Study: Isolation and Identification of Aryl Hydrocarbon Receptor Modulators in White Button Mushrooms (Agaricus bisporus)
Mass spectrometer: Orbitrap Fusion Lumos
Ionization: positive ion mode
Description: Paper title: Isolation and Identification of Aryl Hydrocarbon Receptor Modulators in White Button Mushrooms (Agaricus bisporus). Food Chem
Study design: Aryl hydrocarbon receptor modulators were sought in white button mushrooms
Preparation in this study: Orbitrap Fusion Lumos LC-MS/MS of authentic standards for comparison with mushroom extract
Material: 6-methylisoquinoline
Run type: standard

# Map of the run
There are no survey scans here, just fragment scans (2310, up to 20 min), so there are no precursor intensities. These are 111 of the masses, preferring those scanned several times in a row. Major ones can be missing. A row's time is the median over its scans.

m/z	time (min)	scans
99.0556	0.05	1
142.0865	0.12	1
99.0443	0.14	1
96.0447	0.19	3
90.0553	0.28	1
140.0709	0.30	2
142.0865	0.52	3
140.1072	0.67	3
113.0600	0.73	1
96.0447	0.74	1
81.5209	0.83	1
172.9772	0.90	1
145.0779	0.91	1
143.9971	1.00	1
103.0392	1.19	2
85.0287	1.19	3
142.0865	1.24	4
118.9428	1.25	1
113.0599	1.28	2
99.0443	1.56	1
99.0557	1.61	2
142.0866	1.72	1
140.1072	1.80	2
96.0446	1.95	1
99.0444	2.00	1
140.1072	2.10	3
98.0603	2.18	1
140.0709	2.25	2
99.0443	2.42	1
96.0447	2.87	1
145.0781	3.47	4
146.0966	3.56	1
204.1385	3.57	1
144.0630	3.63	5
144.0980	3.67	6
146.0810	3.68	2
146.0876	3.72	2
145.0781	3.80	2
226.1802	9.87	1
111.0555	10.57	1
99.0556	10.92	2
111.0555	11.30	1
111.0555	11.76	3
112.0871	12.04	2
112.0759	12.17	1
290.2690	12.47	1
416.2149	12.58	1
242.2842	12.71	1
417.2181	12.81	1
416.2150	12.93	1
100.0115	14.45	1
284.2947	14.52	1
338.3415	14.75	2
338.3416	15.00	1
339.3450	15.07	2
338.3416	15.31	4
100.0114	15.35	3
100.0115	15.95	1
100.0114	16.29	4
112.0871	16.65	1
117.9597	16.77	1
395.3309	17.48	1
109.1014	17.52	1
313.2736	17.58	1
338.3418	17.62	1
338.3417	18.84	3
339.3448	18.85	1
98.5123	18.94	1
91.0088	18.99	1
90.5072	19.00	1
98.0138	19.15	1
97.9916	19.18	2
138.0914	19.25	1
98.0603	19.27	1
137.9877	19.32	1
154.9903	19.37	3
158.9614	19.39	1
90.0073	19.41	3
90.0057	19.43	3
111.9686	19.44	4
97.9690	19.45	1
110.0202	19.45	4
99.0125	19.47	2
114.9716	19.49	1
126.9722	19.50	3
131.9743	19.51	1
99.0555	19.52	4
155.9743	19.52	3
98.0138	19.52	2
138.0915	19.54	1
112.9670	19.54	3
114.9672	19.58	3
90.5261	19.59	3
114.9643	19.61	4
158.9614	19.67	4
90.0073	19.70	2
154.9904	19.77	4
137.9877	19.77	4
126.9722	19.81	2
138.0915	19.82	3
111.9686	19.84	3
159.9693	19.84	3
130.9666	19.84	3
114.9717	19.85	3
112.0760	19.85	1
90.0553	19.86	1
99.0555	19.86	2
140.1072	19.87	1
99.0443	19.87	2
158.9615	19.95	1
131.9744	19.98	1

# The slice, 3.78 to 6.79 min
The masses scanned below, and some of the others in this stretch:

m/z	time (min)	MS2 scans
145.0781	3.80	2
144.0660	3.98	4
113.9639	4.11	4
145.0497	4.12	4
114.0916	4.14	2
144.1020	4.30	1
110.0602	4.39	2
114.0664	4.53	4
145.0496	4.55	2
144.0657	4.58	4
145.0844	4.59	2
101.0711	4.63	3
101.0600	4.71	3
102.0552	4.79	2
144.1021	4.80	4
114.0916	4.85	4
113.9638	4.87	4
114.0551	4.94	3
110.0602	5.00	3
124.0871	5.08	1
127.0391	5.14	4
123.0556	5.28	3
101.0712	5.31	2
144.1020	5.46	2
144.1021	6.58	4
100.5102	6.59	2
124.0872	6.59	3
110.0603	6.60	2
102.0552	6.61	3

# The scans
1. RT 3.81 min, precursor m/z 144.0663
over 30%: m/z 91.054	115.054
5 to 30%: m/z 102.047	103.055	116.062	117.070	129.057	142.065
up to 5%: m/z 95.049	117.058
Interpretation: Low-mass fragments fit 91.054 C7H7+.

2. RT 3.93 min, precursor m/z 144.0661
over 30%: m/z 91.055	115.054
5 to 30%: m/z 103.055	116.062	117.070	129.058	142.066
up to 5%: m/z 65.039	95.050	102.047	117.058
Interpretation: Best ion formula, uncertain: C6H10NO3+.

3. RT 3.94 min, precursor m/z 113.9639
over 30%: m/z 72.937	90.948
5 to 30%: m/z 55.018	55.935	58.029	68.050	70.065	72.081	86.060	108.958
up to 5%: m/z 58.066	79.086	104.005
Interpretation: Reads as iron adduct ion (FeC2H4NO+). Estimated probability 0.97.

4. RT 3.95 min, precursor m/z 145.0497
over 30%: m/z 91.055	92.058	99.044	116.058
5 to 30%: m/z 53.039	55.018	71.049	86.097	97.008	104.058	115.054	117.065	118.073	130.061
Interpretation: The ion is C6H9O4+. Another ion of the same compound would help confirm this.

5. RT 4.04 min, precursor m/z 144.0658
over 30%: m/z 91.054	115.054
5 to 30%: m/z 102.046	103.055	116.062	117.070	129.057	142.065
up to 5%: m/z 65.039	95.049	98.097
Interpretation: Best ion formula, uncertain: C6H10NO3+.

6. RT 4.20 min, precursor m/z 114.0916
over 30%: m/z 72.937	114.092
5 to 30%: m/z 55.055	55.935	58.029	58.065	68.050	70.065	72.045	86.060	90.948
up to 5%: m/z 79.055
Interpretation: The ion is C6H12NO+. Much of the strong signal is not assigned to this ion.

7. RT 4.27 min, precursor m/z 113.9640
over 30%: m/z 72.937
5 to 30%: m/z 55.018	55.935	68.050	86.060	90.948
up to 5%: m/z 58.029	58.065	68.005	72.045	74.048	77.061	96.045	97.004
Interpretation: Reads as iron adduct ion (FeC2H4NO+). Estimated probability 0.97.

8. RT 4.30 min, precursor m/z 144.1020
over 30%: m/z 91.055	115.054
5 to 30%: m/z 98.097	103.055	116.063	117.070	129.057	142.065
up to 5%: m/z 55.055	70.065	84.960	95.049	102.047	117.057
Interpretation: The ion is C7H14NO2+.

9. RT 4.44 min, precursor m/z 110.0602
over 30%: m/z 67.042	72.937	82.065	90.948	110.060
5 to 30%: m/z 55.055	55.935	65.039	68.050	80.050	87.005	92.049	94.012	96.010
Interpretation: Best ion formula, uncertain: C6H8NO+.

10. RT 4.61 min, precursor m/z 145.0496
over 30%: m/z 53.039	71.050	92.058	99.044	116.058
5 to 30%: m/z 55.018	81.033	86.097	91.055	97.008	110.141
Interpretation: Precursor loses CH2O2 to 99.044, CH2O2 + H2O to 81.033, C2H2O3 to 71.050. Low-mass fragments fit 99.044 C5H7O2+, 91.055 C7H7+, 81.033 C5H5O+, 71.050 C4H7O+, 55.018 C3H3O+, 53.039 C4H5+.

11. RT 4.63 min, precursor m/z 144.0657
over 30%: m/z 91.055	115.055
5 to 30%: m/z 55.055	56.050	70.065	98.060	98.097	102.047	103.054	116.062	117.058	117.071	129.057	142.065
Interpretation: Best ion formula, uncertain: C6H10NO3+.

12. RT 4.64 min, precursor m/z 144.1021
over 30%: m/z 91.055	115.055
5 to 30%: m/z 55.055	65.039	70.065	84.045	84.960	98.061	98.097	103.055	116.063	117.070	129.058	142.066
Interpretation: The ion is C7H14NO2+.

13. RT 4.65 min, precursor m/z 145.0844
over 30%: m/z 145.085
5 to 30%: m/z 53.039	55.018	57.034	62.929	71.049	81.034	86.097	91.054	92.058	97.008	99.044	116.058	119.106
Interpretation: The ion is C10H10N+. The selected precursor is its M+1 isotope peak.

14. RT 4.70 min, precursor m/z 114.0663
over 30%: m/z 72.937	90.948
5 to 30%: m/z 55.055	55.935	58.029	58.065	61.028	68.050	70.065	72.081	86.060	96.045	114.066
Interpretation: Best ion formula, uncertain: C4H8N3O+. Much of the strong signal is not assigned to this ion.

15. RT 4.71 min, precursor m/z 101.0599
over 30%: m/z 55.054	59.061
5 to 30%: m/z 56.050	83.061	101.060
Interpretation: [M+H]+ of C5H8O2; best candidate, uncertain: 5-valerolactone, O=C1CCCCO1. Much of the strong signal is not assigned to this ion.

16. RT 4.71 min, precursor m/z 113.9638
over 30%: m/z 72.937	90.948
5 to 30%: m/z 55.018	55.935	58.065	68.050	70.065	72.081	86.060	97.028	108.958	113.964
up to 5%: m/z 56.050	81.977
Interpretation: Reads as iron adduct ion (FeC2H4NO+). Estimated probability 0.97.

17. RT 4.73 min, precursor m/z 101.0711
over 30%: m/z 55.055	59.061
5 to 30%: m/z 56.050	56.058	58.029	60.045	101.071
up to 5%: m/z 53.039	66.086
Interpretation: Ion C4H9N2O+, likely [M+H]+ of C4H8N2O; structure open. Estimated probability 0.87. Likely class: Carboxylic acids and derivatives.
Peaks: m/z 56.050 C3H6N+ (CH3NO lost); m/z 58.029 C2H4NO+ (C2H5N lost); m/z 59.061 C2H7N2+ (C2H2O lost); m/z 60.045 C2H6NO+ (C2H3N lost); m/z 101.071 precursor
Possible structures for C4H8N2O [M+H]+ (probability): CC(=O)N(C)C=N (in silico), p=0.20; other, p=0.80

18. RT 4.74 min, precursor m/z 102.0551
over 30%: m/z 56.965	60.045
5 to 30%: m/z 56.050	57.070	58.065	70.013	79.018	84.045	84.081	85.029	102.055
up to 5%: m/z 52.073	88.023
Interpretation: Ion C4H8NO2+, likely [M+H]+ of C4H7NO2; structure open. Much of the strong signal is not assigned to this ion.

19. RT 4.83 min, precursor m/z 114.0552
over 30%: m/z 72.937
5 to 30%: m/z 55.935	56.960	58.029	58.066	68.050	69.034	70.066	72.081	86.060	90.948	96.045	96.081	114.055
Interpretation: The ion is C5H8NO2+. Much of the strong signal is not assigned to this ion.

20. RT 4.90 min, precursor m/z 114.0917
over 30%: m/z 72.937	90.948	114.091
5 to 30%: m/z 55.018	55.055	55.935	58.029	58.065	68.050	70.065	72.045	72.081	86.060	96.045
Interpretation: The ion is C6H12NO+.

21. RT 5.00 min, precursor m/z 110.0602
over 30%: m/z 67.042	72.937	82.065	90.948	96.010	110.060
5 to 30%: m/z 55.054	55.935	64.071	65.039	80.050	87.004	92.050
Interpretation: Best ion formula, uncertain: C6H8NO+.

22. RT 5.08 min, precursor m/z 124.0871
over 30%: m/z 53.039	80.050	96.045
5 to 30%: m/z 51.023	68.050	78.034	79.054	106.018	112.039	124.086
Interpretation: Ion C6H10N3+, likely [M+H]+ of C6H9N3; structure open. Estimated probability 0.99.
Peaks: m/z 51.023 C4H3+ (C2H7N3 lost); m/z 53.039 C4H5+ (C2H5N3 lost); m/z 68.050 C4H6N+ (C2H4N2 lost); m/z 78.034 C5H4N+ (CH6N2 lost); m/z 80.050 C5H6N+ (CH4N2 lost); m/z 124.086 precursor
Possible structures for C6H9N3 [M+H]+ (probability): benzene-1,3,5-triamine, Nc1cc(N)cc(N)c1, p=0.12; 2,5-dimethylpyrimidin-4-amine, Cc1ncc(C)c(N)n1, p=0.05; 2-amino-4,6-dimethylpyrimidine, Cc1cc(C)nc(N)n1, p=0.04; other, p=0.79

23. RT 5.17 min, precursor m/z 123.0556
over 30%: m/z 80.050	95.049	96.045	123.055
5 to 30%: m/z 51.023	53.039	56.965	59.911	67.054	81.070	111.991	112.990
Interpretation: [M+H]+ of C6H6N2O, probably Nicotinamide, NC(=O)c1cccnc1. Estimated probability 0.80. Likely class: Pyridines and derivatives.
Peaks: m/z 51.023 C4H3+ (C2H4N2O lost); m/z 53.039 C4H5+ (C2H2N2O lost); m/z 67.054 C5H7+ (CN2O lost); m/z 80.050 C5H6N+ (HNCO lost); m/z 96.045 C5H6NO+ (HCN lost); m/z 123.055 precursor
Possible structures for C6H6N2O [M+H]+ (probability): Nicotinamide, NC(=O)c1cccnc1, p=0.80; other, p=0.20

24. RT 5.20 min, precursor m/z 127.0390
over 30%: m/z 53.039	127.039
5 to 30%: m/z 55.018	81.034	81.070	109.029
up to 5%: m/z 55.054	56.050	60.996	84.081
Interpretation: Precursor loses H2O to 109.029, CH2O2 to 81.034, C2H2O3 to 53.039. Low-mass fragments fit 109.029 C6H5O2+, 81.034 C5H5O+, 55.054 C4H7+, 55.018 C3H3O+, 53.039 C4H5+.

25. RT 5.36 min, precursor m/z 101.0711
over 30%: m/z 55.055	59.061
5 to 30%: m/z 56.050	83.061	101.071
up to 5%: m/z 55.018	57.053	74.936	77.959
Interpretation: Ion C4H9N2O+, likely [M+H]+ of C4H8N2O; structure open. Estimated probability 0.95.
Peaks: m/z 55.018 C3H3O+ (CH6N2 lost); m/z 56.050 C3H6N+ (CH3NO lost); m/z 59.061 C2H7N2+ (C2H2O lost); m/z 83.061 C4H7N2+ (H2O lost); m/z 101.071 precursor

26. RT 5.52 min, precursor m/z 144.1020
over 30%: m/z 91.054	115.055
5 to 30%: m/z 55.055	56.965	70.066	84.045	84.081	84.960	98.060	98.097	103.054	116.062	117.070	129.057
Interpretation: The ion is C7H14NO2+. Estimated probability 0.92.
Peaks: m/z 55.055 C4H7+ (C3H7NO2 lost); m/z 70.066 C4H8N+ (C3H6O2 lost); m/z 84.045 C4H6NO+ (C3H8O lost); m/z 84.081 C5H10N+ (C2H4O2 lost); m/z 91.054 C7H7+ (2 H2O + NH3 lost); m/z 98.060 C5H8NO+ (C2H6O lost); m/z 98.097 C6H12N+ (CH2O2 lost)

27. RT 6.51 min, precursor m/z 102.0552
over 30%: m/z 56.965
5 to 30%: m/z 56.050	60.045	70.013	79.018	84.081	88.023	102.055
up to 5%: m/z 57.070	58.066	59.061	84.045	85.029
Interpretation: Best ion formula, uncertain: C4H8NO2+. Much of the strong signal is not assigned to this ion.

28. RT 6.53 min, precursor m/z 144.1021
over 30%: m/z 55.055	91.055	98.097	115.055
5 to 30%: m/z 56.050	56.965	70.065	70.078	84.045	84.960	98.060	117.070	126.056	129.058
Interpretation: The ion is C7H14NO2+. Estimated probability 0.99.
Peaks: m/z 55.055 C4H7+ (C3H7NO2 lost); m/z 56.050 C3H6N+ (C4H8O2 lost); m/z 70.065 C4H8N+ (C3H6O2 lost); m/z 84.045 C4H6NO+ (C3H8O lost); m/z 91.055 C7H7+ (2 H2O + NH3 lost); m/z 98.060 C5H8NO+ (C2H6O lost); m/z 98.097 C6H12N+ (CH2O2 lost)

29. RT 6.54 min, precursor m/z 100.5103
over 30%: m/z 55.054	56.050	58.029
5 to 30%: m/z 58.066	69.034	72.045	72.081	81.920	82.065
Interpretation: No confident match or formula.

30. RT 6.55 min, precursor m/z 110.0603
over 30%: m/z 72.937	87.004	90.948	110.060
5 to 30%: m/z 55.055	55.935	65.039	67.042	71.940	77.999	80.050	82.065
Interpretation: Best ion formula, uncertain: C6H8NO+. Much of the strong signal is not assigned to this ion.

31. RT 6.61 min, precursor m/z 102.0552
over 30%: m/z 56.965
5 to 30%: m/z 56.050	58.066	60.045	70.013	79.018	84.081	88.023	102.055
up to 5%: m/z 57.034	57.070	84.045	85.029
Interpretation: Best ion formula, uncertain: C4H8NO2+. Much of the strong signal is not assigned to this ion.

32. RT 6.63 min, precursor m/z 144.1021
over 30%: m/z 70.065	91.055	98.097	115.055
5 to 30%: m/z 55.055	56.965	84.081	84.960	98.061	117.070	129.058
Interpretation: The ion is C7H14NO2+. Estimated probability 0.99.
Peaks: m/z 55.055 C4H7+ (C3H7NO2 lost); m/z 70.065 C4H8N+ (C3H6O2 lost); m/z 84.081 C5H10N+ (C2H4O2 lost); m/z 91.055 C7H7+ (2 H2O + NH3 lost); m/z 98.061 C5H8NO+ (C2H6O lost); m/z 98.097 C6H12N+ (CH2O2 lost)

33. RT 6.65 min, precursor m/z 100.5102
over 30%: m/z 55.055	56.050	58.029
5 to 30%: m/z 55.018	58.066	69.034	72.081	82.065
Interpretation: Unassigned.

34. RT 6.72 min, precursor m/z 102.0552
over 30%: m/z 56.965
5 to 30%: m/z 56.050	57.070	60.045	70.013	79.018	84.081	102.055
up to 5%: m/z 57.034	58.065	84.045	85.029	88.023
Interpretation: Best ion formula, uncertain: C4H8NO2+. Much of the strong signal is not assigned to this ion.

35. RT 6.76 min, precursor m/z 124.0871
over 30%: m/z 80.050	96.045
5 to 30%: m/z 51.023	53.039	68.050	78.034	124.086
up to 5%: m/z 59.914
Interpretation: Ion C6H10N3+, likely [M+H]+ of C6H9N3; structure open. Estimated probability 0.99.
Peaks: m/z 51.023 C4H3+ (C2H7N3 lost); m/z 53.039 C4H5+ (C2H5N3 lost); m/z 68.050 C4H6N+ (C2H4N2 lost); m/z 78.034 C5H4N+ (CH6N2 lost); m/z 80.050 C5H6N+ (CH4N2 lost); m/z 124.086 precursor
Possible structures for C6H9N3 [M+H]+ (probability): benzene-1,3,5-triamine, Nc1cc(N)cc(N)c1, p=0.12; 2,5-dimethylpyrimidin-4-amine, Cc1ncc(C)c(N)n1, p=0.05; 2-amino-4,6-dimethylpyrimidine, Cc1cc(C)nc(N)n1, p=0.04; other, p=0.79

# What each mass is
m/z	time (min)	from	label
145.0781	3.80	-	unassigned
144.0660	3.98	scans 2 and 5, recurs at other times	tentatively C6H10NO3+ (perhaps background, or a peak's tail)
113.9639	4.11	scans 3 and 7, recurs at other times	probably an iron adduct ion (perhaps background, or a peak's tail)
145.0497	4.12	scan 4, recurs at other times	probably C6H9O4+ (perhaps background, or a peak's tail)
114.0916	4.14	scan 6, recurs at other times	probably C6H12NO+ (the spectrum may be mixed) (perhaps background, or a peak's tail)
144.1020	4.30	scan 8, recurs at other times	probably C7H14NO2+ (perhaps background, or a peak's tail)
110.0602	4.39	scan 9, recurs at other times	tentatively C6H8NO+ (perhaps background, or a peak's tail)
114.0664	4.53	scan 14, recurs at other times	tentatively C4H8N3O+ (the spectrum may be mixed) (perhaps background, or a peak's tail)
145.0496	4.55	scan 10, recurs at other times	unassigned (perhaps background, or a peak's tail)
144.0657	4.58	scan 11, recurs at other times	tentatively C6H10NO3+ (perhaps background, or a peak's tail)
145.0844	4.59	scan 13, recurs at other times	perhaps an isotope peak of C10H10N+ (perhaps background, or a peak's tail)
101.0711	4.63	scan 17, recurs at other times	probably C4H8N2O [M+H]+ (perhaps background, or a peak's tail)
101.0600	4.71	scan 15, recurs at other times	tentatively 5-valerolactone, C5H8O2 [M+H]+ (the spectrum may be mixed) (perhaps background, or a peak's tail)
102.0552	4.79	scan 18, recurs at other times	probably C4H7NO2 [M+H]+ (the spectrum may be mixed) (perhaps background, or a peak's tail)
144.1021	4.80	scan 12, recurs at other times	probably C7H14NO2+ (perhaps background, or a peak's tail)
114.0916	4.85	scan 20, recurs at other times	probably C6H12NO+ (perhaps background, or a peak's tail)
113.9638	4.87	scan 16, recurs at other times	probably an iron adduct ion (perhaps background, or a peak's tail)
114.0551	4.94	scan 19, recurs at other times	probably C5H8NO2+ (the spectrum may be mixed) (perhaps background, or a peak's tail)
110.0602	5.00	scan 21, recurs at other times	tentatively C6H8NO+ (perhaps background, or a peak's tail)
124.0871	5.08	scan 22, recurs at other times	probably C6H9N3 [M+H]+ (perhaps background, or a peak's tail)
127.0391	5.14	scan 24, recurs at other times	unassigned (perhaps background, or a peak's tail)
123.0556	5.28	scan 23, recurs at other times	likely Nicotinamide, C6H6N2O [M+H]+ (perhaps background, or a peak's tail)
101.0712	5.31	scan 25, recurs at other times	probably C4H8N2O [M+H]+ (perhaps background, or a peak's tail)
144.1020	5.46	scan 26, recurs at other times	C7H14NO2+ (perhaps background, or a peak's tail)
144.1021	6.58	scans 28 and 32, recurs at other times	C7H14NO2+ (perhaps background, or a peak's tail)
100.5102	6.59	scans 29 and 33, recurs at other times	unassigned (perhaps background, or a peak's tail)
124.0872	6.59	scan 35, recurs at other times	probably C6H9N3 [M+H]+ (perhaps background, or a peak's tail)
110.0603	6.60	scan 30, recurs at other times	tentatively C6H8NO+ (the spectrum may be mixed) (perhaps background, or a peak's tail)
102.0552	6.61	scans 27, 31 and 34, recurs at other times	tentatively C4H8NO2+ (the spectrum may be mixed) (perhaps background, or a peak's tail)